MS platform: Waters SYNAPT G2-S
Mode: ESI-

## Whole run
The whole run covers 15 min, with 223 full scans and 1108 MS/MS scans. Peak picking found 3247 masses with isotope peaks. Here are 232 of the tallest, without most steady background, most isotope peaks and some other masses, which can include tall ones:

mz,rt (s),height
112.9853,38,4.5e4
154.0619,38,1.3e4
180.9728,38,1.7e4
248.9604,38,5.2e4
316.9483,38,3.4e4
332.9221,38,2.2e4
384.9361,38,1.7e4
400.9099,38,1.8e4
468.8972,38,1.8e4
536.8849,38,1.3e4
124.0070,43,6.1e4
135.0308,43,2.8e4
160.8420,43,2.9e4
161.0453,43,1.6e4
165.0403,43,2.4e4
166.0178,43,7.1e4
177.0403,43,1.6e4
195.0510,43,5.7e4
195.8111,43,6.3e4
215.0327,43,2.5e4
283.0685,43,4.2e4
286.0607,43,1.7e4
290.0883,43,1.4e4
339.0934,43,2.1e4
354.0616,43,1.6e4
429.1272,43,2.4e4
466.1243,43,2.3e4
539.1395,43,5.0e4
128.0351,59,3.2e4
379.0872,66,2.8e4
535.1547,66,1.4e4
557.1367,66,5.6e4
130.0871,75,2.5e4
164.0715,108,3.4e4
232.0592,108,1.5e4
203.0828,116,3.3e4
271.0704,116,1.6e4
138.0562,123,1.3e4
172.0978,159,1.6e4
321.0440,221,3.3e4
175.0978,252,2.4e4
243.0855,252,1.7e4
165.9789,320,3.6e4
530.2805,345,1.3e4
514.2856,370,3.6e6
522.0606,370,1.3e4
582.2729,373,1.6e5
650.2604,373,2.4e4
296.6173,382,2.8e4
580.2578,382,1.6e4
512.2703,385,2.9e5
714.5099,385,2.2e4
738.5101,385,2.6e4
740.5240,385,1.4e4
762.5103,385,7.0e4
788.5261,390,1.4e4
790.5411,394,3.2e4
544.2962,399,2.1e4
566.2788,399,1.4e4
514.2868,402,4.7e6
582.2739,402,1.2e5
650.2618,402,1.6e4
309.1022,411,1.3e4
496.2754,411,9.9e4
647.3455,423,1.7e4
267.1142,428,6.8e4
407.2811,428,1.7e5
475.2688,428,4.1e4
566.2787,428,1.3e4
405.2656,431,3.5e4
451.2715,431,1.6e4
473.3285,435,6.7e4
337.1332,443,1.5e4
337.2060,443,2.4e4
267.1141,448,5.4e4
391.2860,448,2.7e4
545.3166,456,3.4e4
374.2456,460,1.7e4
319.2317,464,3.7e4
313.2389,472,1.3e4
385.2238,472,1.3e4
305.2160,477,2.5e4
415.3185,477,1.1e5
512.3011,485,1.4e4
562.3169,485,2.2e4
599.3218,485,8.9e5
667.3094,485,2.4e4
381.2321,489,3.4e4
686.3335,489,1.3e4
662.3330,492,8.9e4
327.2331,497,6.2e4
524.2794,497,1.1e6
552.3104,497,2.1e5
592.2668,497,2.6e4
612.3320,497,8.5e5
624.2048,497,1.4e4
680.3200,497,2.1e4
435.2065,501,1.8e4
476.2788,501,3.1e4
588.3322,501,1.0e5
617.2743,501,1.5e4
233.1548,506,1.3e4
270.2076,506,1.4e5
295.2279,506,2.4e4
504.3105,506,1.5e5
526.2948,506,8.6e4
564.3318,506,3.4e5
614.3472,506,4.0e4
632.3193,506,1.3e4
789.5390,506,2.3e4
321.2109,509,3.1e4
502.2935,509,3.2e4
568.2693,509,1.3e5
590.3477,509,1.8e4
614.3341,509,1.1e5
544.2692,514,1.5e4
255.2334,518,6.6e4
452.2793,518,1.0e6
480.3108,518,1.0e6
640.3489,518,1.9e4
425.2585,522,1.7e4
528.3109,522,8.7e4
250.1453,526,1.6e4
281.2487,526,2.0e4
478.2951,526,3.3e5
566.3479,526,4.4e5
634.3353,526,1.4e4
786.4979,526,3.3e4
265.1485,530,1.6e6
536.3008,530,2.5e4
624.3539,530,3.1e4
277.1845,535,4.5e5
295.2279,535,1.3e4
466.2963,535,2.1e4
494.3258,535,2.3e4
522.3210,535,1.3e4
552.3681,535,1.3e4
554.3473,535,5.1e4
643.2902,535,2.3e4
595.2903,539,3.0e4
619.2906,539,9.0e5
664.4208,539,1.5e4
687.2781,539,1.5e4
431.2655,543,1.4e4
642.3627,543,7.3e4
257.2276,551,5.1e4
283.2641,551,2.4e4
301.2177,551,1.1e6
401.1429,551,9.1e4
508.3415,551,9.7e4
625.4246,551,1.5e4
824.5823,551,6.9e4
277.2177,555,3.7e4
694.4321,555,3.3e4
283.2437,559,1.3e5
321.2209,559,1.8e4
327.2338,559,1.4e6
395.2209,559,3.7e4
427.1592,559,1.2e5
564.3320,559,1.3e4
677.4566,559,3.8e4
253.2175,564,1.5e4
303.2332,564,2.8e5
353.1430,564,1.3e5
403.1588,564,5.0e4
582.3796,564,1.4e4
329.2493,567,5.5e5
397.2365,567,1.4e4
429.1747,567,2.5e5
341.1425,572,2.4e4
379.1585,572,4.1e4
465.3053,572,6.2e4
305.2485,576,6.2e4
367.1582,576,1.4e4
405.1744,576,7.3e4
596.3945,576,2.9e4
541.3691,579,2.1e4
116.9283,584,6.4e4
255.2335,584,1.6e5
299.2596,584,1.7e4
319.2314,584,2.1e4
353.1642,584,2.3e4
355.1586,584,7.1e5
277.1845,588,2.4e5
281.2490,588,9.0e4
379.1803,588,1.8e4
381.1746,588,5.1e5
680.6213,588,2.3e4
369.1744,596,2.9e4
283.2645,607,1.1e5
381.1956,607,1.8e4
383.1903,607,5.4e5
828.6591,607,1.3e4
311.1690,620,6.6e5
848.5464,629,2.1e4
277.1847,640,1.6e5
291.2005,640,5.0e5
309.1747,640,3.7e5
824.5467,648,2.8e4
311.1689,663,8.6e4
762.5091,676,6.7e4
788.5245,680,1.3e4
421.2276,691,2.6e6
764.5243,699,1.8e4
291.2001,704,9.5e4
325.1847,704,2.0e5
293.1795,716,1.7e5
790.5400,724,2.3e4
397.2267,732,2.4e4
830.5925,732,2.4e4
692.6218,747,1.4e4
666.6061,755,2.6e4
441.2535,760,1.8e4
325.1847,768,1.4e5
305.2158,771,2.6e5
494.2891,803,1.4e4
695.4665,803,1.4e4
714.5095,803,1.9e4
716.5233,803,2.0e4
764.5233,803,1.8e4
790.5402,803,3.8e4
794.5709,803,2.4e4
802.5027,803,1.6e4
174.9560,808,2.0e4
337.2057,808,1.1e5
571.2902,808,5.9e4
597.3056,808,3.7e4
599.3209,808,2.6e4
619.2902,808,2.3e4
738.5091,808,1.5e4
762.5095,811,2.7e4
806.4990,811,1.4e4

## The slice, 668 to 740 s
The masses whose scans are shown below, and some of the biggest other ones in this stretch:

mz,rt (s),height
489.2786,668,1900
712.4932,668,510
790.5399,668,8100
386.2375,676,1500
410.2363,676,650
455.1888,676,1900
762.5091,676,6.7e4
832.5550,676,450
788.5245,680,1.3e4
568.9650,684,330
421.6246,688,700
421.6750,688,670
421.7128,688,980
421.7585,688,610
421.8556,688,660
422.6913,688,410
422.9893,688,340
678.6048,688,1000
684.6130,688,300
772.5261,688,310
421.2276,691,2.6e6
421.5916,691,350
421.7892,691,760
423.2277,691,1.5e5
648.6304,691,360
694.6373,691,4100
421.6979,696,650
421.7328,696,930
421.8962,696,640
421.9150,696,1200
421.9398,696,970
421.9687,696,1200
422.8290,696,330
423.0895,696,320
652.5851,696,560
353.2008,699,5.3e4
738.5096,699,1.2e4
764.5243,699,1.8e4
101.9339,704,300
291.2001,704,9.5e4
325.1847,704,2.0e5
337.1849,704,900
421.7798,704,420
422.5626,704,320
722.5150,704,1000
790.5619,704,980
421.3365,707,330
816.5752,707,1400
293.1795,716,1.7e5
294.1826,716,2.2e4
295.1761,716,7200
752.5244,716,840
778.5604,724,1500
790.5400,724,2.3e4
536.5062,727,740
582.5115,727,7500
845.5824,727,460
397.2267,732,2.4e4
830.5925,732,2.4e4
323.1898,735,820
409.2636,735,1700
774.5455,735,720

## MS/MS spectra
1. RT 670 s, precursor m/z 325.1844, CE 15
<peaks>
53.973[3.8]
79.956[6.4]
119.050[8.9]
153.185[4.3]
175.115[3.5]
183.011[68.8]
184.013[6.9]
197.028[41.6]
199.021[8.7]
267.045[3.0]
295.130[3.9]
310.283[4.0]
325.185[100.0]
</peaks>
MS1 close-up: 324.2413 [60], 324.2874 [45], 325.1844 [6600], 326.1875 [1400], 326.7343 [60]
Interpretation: The ion is C18H29O3S-. A better scan would help confirm this.
Peak assignments: 119.050 C8H7O-; 183.011 C8H7O3S- loss of C10H22; 197.028 C9H9O3S- loss of C9H20; 325.185 C18H29O3S- (precursor)

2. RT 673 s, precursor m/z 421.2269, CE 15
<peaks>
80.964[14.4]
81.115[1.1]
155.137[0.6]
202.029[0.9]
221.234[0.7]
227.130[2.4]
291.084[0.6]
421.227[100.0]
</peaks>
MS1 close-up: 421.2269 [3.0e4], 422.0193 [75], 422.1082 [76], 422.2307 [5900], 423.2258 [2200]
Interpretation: [M-H]- of C20H38O7S; best candidate, uncertain: Docusate, CCCCC(CC)COC(=O)CC(C(=O)OCC(CC)CCCC)S(=O)(=O)O. Likely class: Fatty Acyls. A better scan would help confirm this.
Peak assignments: 80.964 HO3S-; 227.130 C12H19O4- loss of C8H18O3S; 421.227 C20H37O7S- (precursor)
Possible structures for C20H38O7S [M-H]- (probability): 0.53 Docusate, CCCCC(CC)COC(=O)CC(C(=O)OCC(CC)CCCC)S(=O)(=O)O; 0.07 1,4-dioctoxy-1,4-dioxobutane-2-sulfonic acid, CCCCCCCCOC(=O)CC(C(=O)OCCCCCCCC)S(=O)(=O)O; 0.04 1,4-di(octan-2-yloxy)-1,4-dioxobutane-2-sulfonic acid, CCCCCCC(C)OC(=O)CC(C(=O)OC(C)CCCCCC)S(=O)(=O)O; 0.36 not listed

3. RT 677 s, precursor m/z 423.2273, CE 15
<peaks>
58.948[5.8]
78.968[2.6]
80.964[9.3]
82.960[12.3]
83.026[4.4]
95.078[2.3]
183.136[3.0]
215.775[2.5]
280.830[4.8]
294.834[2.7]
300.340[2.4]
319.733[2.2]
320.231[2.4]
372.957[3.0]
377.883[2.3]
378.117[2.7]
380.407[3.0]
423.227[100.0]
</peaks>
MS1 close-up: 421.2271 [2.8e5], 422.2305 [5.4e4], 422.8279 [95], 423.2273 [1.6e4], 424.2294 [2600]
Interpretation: Unassigned.

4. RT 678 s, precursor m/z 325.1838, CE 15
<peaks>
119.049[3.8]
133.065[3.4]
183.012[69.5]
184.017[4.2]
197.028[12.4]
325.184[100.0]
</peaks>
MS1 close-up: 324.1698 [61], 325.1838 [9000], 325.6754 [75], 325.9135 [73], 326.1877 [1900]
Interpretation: The ion is C18H29O3S-. A better scan would help confirm this.
Peak assignments: 133.065 C9H9O- loss of C9H20O2S; 183.012 C8H7O3S- loss of C10H22; 197.028 C9H9O3S- loss of C9H20; 325.184 C18H29O3S- (precursor)

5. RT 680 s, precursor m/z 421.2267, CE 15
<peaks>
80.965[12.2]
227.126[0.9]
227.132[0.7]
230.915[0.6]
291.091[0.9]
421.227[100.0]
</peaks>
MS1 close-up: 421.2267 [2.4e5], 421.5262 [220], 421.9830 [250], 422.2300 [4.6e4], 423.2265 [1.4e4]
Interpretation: [M-H]- of C20H38O7S; best candidate, uncertain: Docusate, CCCCC(CC)COC(=O)CC(C(=O)OCC(CC)CCCC)S(=O)(=O)O.
Peak assignments: 80.965 HO3S-; 291.091 C12H19O6S- loss of C8H18O; 421.227 C20H37O7S- (precursor)
Possible structures for C20H38O7S [M-H]- (probability): 0.52 Docusate, CCCCC(CC)COC(=O)CC(C(=O)OCC(CC)CCCC)S(=O)(=O)O; 0.09 CC(COC(=O)CC(C(=O)OCC(C)CC(C)(C)C)S(=O)(=O)O)CC(C)(C)C; 0.07 1,4-dioctoxy-1,4-dioxobutane-2-sulfonic acid, CCCCCCCCOC(=O)CC(C(=O)OCCCCCCCC)S(=O)(=O)O; 0.04 CC(C)CCCC(C)OC(=O)CC(C(=O)OC(C)CCCC(C)C)S(=O)(=O)O; 0.04 1,4-di(octan-4-yloxy)-1,4-dioxobutane-2-sulfonic acid, CCCCC(CCC)OC(=O)CC(C(=O)OC(CCC)CCCC)S(=O)(=O)O; 0.24 not listed

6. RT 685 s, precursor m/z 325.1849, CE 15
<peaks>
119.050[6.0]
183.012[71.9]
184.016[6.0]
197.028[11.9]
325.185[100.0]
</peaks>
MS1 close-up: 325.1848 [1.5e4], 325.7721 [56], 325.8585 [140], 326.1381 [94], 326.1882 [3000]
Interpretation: The ion is C18H29O3S-. Likely class: Benzene and substituted derivatives. A better scan would help confirm this.
Peak assignments: 119.050 C8H7O-; 183.012 C8H7O3S- loss of C10H22; 197.028 C9H9O3S- loss of C9H20; 325.185 C18H29O3S- (precursor)

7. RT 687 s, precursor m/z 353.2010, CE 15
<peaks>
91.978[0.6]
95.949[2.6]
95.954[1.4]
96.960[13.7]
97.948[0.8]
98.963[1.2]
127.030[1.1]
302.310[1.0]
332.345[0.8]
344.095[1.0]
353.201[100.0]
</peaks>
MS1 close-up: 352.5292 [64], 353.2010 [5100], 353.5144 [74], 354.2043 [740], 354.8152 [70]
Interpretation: Ion formula probably C16H33O6S-.
Peak assignments: 96.960 HO4S-; 353.201 C16H33O6S- (precursor)

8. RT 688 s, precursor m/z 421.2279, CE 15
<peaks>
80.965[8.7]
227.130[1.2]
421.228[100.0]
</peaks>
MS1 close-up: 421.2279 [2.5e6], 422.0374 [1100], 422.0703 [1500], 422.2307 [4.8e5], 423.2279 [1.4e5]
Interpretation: [M-H]- of C20H38O7S; best candidate, uncertain: Docusate, CCCCC(CC)COC(=O)CC(C(=O)OCC(CC)CCCC)S(=O)(=O)O. Likely class: Fatty Acyls.
Peak assignments: 80.965 HO3S-; 227.130 C12H19O4- loss of C8H18O3S; 421.228 C20H37O7S- (precursor)
Possible structures for C20H38O7S [M-H]- (probability): 0.52 Docusate, CCCCC(CC)COC(=O)CC(C(=O)OCC(CC)CCCC)S(=O)(=O)O; 0.09 CC(COC(=O)CC(C(=O)OCC(C)CC(C)(C)C)S(=O)(=O)O)CC(C)(C)C; 0.08 1,4-dioctoxy-1,4-dioxobutane-2-sulfonic acid, CCCCCCCCOC(=O)CC(C(=O)OCCCCCCCC)S(=O)(=O)O; 0.05 1,4-di(octan-4-yloxy)-1,4-dioxobutane-2-sulfonic acid, CCCCC(CCC)OC(=O)CC(C(=O)OC(CCC)CCCC)S(=O)(=O)O; 0.04 1,4-di(octan-2-yloxy)-1,4-dioxobutane-2-sulfonic acid, CCCCCCC(C)OC(=O)CC(C(=O)OC(C)CCCCCC)S(=O)(=O)O; 0.22 not listed

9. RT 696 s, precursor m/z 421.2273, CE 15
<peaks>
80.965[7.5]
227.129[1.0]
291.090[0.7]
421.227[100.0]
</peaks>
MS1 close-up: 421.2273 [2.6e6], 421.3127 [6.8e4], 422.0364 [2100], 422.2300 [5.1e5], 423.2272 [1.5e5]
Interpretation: [M-H]- of C20H38O7S; best candidate, uncertain: Docusate, CCCCC(CC)COC(=O)CC(C(=O)OCC(CC)CCCC)S(=O)(=O)O.
Peak assignments: 80.965 HO3S-; 227.129 C12H19O4- loss of C8H18O3S; 291.090 C12H19O6S- loss of C8H18O; 421.227 C20H37O7S- (precursor)
Possible structures for C20H38O7S [M-H]- (probability): 0.52 Docusate, CCCCC(CC)COC(=O)CC(C(=O)OCC(CC)CCCC)S(=O)(=O)O; 0.09 CC(COC(=O)CC(C(=O)OCC(C)CC(C)(C)C)S(=O)(=O)O)CC(C)(C)C; 0.07 1,4-dioctoxy-1,4-dioxobutane-2-sulfonic acid, CCCCCCCCOC(=O)CC(C(=O)OCCCCCCCC)S(=O)(=O)O; 0.04 CC(C)CCCC(C)OC(=O)CC(C(=O)OC(C)CCCC(C)C)S(=O)(=O)O; 0.04 1,4-di(octan-4-yloxy)-1,4-dioxobutane-2-sulfonic acid, CCCCC(CCC)OC(=O)CC(C(=O)OC(CCC)CCCC)S(=O)(=O)O; 0.24 not listed

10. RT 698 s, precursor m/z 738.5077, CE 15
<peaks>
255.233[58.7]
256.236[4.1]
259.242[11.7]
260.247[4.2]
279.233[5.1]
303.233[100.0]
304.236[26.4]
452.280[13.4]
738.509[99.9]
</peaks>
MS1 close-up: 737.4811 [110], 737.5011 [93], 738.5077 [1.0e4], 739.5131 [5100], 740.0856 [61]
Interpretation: C41H73NO8P-; most likely C41H74NO8P as [M-H]-. No structure assigned.
Peak assignments: 255.233 C16H31O2-; 279.233 C18H31O2-; 303.233 C20H31O2-; 452.280 C21H43NO7P-; 738.509 C41H73NO8P- (precursor)

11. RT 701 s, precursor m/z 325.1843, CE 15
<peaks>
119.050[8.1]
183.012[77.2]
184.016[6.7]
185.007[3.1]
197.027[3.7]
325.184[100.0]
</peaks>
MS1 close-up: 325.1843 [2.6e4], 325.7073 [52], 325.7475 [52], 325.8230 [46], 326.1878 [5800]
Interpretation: The ion is C18H29O3S-. Likely class: Benzene and substituted derivatives.
Peak assignments: 119.050 C8H7O-; 183.012 C8H7O3S- loss of C10H22; 325.184 C18H29O3S- (precursor)

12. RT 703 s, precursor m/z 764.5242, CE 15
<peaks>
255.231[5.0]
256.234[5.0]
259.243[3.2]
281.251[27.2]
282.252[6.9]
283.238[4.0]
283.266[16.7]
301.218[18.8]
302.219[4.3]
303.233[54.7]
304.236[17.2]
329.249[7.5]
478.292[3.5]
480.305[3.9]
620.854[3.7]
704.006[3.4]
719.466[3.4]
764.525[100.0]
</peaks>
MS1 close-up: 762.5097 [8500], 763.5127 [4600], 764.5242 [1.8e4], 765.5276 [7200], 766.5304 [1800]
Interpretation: C43H75NO8P-; most likely C43H76NO8P as [M-H]-. No structure assigned. Likely class: Glycerophospholipids. A better scan would help confirm this.
Peak assignments: 259.243 C19H31-; 301.218 C20H29O2-; 303.233 C20H31O2-; 329.249 C22H33O2-; 478.292 C23H45NO7P-; 719.466 C41H68O8P- loss of C2H7N; 764.525 C43H75NO8P- (precursor)

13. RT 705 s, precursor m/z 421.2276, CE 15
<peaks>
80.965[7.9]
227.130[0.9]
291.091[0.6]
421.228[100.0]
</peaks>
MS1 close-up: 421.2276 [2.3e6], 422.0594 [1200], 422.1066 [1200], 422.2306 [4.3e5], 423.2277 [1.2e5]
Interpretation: [M-H]- of C20H38O7S; best candidate, uncertain: Docusate, CCCCC(CC)COC(=O)CC(C(=O)OCC(CC)CCCC)S(=O)(=O)O.
Peak assignments: 80.965 HO3S-; 227.130 C12H19O4- loss of C8H18O3S; 291.091 C12H19O6S- loss of C8H18O; 421.228 C20H37O7S- (precursor)
Possible structures for C20H38O7S [M-H]- (probability): 0.52 Docusate, CCCCC(CC)COC(=O)CC(C(=O)OCC(CC)CCCC)S(=O)(=O)O; 0.09 CC(COC(=O)CC(C(=O)OCC(C)CC(C)(C)C)S(=O)(=O)O)CC(C)(C)C; 0.07 1,4-dioctoxy-1,4-dioxobutane-2-sulfonic acid, CCCCCCCCOC(=O)CC(C(=O)OCCCCCCCC)S(=O)(=O)O; 0.04 CC(C)CCCC(C)OC(=O)CC(C(=O)OC(C)CCCC(C)C)S(=O)(=O)O; 0.04 1,4-di(octan-4-yloxy)-1,4-dioxobutane-2-sulfonic acid, CCCCC(CCC)OC(=O)CC(C(=O)OC(CCC)CCCC)S(=O)(=O)O; 0.24 not listed

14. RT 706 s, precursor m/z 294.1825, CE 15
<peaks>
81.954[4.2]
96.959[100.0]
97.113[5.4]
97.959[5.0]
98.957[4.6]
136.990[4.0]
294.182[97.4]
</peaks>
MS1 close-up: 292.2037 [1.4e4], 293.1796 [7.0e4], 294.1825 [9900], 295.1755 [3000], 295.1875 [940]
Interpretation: C14H29O4S-; most likely C14H30O4S as [M-H]-. No structure assigned. The selected precursor is its M+1 isotope peak.

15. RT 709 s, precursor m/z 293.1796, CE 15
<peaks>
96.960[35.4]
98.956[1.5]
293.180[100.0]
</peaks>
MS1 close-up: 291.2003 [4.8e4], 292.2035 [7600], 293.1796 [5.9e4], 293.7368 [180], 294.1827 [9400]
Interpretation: C14H29O4S-; most likely C14H30O4S as [M-H]-. No structure assigned.
Peak assignments: 96.960 HO4S- loss of C14H28; 293.180 C14H29O4S- (precursor)

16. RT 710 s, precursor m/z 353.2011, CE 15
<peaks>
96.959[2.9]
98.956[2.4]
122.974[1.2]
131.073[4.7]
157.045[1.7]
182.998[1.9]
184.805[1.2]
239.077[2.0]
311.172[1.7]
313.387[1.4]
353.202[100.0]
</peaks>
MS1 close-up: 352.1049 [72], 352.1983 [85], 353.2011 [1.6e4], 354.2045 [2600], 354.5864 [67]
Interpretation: The ion is C16H33O6S-. Another ion of the same compound would help confirm this.

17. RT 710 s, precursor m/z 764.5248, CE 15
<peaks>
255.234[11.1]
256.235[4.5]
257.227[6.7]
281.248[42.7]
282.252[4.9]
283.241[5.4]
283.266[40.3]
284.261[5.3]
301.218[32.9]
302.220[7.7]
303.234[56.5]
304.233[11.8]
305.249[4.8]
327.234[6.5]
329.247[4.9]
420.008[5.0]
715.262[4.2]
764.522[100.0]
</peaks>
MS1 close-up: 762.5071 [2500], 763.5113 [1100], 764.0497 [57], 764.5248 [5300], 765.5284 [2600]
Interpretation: C43H75NO8P-; most likely C43H76NO8P as [M-H]-. No structure assigned.
Peak assignments: 255.234 C16H31O2-; 257.227 C19H29-; 281.248 C18H33O2-; 301.218 C20H29O2-; 303.234 C20H31O2-; 305.249 C20H33O2-; 327.234 C22H31O2-; 764.522 C43H75NO8P- (precursor)

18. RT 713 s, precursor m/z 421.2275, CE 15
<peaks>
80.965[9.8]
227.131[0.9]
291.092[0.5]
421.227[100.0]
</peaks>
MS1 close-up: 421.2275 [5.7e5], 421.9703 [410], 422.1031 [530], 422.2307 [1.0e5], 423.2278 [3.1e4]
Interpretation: [M-H]- of C20H38O7S; best candidate, uncertain: Docusate, CCCCC(CC)COC(=O)CC(C(=O)OCC(CC)CCCC)S(=O)(=O)O.
Peak assignments: 80.965 HO3S-; 291.092 C12H19O6S- loss of C8H18O; 421.227 C20H37O7S- (precursor)
Possible structures for C20H38O7S [M-H]- (probability): 0.52 Docusate, CCCCC(CC)COC(=O)CC(C(=O)OCC(CC)CCCC)S(=O)(=O)O; 0.09 CC(COC(=O)CC(C(=O)OCC(C)CC(C)(C)C)S(=O)(=O)O)CC(C)(C)C; 0.07 1,4-dioctoxy-1,4-dioxobutane-2-sulfonic acid, CCCCCCCCOC(=O)CC(C(=O)OCCCCCCCC)S(=O)(=O)O; 0.04 CC(C)CCCC(C)OC(=O)CC(C(=O)OC(C)CCCC(C)C)S(=O)(=O)O; 0.04 1,4-di(octan-4-yloxy)-1,4-dioxobutane-2-sulfonic acid, CCCCC(CCC)OC(=O)CC(C(=O)OC(CCC)CCCC)S(=O)(=O)O; 0.24 not listed

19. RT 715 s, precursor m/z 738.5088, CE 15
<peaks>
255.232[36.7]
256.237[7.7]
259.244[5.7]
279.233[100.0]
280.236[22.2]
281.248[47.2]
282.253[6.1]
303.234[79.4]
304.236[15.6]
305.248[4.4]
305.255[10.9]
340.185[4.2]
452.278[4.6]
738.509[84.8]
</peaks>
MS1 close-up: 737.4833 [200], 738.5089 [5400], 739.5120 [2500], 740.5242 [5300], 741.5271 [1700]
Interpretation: Level 3: PE 36:4 | C41H74NO8P | [M-H]-. Sum composition; the individual chains are not resolved.
Peak assignments: 255.232 C16H31O2-; 259.244 C19H31-; 279.233 C18H31O2-; 281.248 C18H33O2-; 303.234 C20H31O2-; 305.248 C20H33O2-; 452.278 C21H43NO7P-; 738.509 C41H73NO8P- (precursor)

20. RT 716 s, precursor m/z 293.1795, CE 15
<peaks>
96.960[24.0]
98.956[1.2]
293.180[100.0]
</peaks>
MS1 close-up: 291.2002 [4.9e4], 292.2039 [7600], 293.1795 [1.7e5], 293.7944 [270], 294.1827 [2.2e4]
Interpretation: C14H29O4S-; most likely C14H30O4S as [M-H]-. No structure assigned. Likely class: Organic sulfuric acids and derivatives.
Peak assignments: 96.960 HO4S- loss of C14H28; 293.180 C14H29O4S- (precursor)
Possible structures for C14H30O4S [M-H]- (probability): 0.35 sodium-tetradecyl-sulfate, CCCCC(CC)CCC(CC(C)C)OS(=O)(=O)O; 0.10 Myristyl sulfate, CCCCCCCCCCCCCCOS(=O)(=O)O; 0.06 tetradecan-3-yl hydrogen sulfate, CCCCCCCCCCCC(CC)OS(=O)(=O)O; 0.04 7-methyltridecyl hydrogen sulfate, CCCCCCC(C)CCCCCCOS(=O)(=O)O; 0.04 12-methyltridecyl hydrogen sulfate, CC(C)CCCCCCCCCCCOS(=O)(=O)O; 0.41 not listed

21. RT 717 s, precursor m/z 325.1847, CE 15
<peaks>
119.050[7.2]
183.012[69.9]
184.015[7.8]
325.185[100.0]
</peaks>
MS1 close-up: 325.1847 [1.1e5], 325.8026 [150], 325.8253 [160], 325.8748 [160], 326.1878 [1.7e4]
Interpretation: The ion is C18H29O3S-. Likely class: Benzene and substituted derivatives.
Peak assignments: 119.050 C8H7O-; 183.012 C8H7O3S- loss of C10H22; 325.185 C18H29O3S- (precursor)

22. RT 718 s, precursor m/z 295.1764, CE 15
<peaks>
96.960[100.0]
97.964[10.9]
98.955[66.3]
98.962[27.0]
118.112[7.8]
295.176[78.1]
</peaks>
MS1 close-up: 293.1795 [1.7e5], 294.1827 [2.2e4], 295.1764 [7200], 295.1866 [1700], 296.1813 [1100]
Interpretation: The ion is C14H29O4S-. The selected precursor is its M+2 isotope peak.

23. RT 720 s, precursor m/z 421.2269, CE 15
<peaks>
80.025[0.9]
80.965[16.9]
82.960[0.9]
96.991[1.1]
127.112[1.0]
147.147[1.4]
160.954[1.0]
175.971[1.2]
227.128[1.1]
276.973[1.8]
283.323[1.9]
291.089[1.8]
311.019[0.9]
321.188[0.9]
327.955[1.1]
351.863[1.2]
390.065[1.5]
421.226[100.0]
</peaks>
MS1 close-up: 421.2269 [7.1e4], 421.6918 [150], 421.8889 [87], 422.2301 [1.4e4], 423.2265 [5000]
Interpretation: [M-H]- of C20H38O7S; best candidate, uncertain: Docusate, CCCCC(CC)COC(=O)CC(C(=O)OCC(CC)CCCC)S(=O)(=O)O.
Peak assignments: 80.965 HO3S-; 160.954 C4HO5S-; 227.128 C12H19O4- loss of C8H18O3S; 321.188 C19H29O2S-; 421.226 C20H37O7S- (precursor)
Possible structures for C20H38O7S [M-H]- (probability): 0.58 Docusate, CCCCC(CC)COC(=O)CC(C(=O)OCC(CC)CCCC)S(=O)(=O)O; 0.07 1,4-dioctoxy-1,4-dioxobutane-2-sulfonic acid, CCCCCCCCOC(=O)CC(C(=O)OCCCCCCCC)S(=O)(=O)O; 0.05 1,4-di(octan-2-yloxy)-1,4-dioxobutane-2-sulfonic acid, CCCCCCC(C)OC(=O)CC(C(=O)OC(C)CCCCCC)S(=O)(=O)O; 0.30 not listed

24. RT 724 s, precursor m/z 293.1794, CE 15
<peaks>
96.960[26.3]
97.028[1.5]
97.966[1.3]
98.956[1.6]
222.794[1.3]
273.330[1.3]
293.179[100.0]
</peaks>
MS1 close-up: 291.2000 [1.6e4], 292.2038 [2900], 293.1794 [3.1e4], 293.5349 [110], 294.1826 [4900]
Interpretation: C14H29O4S-; most likely C14H30O4S as [M-H]-. No structure assigned.
Peak assignments: 96.960 HO4S- loss of C14H28; 293.179 C14H29O4S- (precursor)
Possible structures for C14H30O4S [M-H]- (probability): 0.28 Myristyl sulfate, CCCCCCCCCCCCCCOS(=O)(=O)O; 0.07 sodium-tetradecyl-sulfate, CCCCC(CC)CCC(CC(C)C)OS(=O)(=O)O; 0.65 not listed

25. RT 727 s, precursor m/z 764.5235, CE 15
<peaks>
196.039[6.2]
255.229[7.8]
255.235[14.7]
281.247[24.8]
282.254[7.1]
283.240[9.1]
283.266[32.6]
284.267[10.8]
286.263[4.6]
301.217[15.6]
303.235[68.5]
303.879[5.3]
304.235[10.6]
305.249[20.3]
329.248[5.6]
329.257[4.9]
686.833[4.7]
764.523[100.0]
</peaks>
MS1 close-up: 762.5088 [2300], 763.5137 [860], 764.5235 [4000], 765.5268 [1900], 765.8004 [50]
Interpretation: Lipid: PE 38:5 (C43H76NO8P, [M-H]-). Only the total of carbons and double bonds is known.
Peak assignments: 196.039 C5H11NO5P-; 301.217 C20H29O2-; 305.249 C20H33O2-; 329.248 C22H33O2-; 764.523 C43H75NO8P- (precursor)

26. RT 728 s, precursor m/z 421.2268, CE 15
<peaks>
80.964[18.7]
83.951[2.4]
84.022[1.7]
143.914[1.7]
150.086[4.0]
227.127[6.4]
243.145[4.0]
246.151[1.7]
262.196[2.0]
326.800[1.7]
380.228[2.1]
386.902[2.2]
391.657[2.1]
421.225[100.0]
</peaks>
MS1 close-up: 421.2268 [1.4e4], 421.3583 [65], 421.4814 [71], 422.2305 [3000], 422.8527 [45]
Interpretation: Tentatively Docusate, CCCCC(CC)COC(=O)CC(C(=O)OCC(CC)CCCC)S(=O)(=O)O or a related isomer (C20H38O7S, [M-H]-).

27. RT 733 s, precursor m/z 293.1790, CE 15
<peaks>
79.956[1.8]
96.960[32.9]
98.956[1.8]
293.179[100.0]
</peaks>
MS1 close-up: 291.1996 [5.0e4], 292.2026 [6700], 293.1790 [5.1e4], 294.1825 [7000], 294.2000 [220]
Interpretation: C14H29O4S-; most likely C14H30O4S as [M-H]-. No structure assigned. A better scan would help confirm this.
Peak assignments: 96.960 HO4S- loss of C14H28; 293.179 C14H29O4S- (precursor)
Possible structures for C14H30O4S [M-H]- (probability): 0.25 Myristyl sulfate, CCCCCCCCCCCCCCOS(=O)(=O)O; 0.07 sodium-tetradecyl-sulfate, CCCCC(CC)CCC(CC(C)C)OS(=O)(=O)O; 0.68 not listed

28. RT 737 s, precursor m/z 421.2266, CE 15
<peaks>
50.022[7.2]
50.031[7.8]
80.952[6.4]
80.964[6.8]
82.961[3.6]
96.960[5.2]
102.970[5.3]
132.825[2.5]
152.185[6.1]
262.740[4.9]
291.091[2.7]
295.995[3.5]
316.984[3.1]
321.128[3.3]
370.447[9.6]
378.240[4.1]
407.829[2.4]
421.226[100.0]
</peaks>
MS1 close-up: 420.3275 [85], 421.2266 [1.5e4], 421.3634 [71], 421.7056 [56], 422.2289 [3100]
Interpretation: The ion is C20H37O7S-. A better scan would help confirm this.

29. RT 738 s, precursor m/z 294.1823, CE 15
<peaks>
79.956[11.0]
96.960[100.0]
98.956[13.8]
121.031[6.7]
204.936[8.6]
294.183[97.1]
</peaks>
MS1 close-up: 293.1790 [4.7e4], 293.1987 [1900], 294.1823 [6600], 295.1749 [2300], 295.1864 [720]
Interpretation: Likely inorganic or metal-containing ion.

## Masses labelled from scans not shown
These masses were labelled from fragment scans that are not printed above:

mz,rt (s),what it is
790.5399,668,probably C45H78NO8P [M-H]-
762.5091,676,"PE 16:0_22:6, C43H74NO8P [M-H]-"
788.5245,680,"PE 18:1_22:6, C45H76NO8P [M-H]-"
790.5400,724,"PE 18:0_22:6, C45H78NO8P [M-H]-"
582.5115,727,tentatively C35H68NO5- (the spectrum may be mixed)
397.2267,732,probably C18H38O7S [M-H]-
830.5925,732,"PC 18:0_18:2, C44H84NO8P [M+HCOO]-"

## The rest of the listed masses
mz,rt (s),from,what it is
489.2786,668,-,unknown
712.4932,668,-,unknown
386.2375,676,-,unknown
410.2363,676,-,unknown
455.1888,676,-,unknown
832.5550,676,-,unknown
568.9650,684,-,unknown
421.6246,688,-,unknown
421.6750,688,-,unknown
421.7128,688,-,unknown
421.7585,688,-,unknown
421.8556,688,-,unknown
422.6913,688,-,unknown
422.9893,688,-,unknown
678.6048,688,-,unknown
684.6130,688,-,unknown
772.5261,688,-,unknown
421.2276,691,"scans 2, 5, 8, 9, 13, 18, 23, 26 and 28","tentatively Docusate, C20H38O7S [M-H]-, usually a lab contaminant"
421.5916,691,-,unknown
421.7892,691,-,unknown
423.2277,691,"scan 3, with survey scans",probably an isotope peak of 421.2276
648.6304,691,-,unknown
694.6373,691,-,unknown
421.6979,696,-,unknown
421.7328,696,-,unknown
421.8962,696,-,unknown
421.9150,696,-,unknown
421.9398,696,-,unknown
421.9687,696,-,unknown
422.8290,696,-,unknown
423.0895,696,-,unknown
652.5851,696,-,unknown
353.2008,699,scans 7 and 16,tentatively C16H33O6S-
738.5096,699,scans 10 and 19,"PE 36:4, C41H74NO8P [M-H]-"
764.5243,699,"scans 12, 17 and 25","PE 38:5, C43H76NO8P [M-H]-"
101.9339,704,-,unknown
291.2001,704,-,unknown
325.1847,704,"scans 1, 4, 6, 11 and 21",probably C18H29O3S-
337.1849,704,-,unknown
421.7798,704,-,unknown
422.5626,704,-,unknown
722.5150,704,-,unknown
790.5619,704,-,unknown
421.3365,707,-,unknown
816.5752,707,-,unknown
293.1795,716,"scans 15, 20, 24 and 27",probably C14H30O4S [M-H]-
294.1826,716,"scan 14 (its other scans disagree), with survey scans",probably an isotope peak of 293.1795
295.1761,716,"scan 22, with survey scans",probably an isotope peak of 293.1795
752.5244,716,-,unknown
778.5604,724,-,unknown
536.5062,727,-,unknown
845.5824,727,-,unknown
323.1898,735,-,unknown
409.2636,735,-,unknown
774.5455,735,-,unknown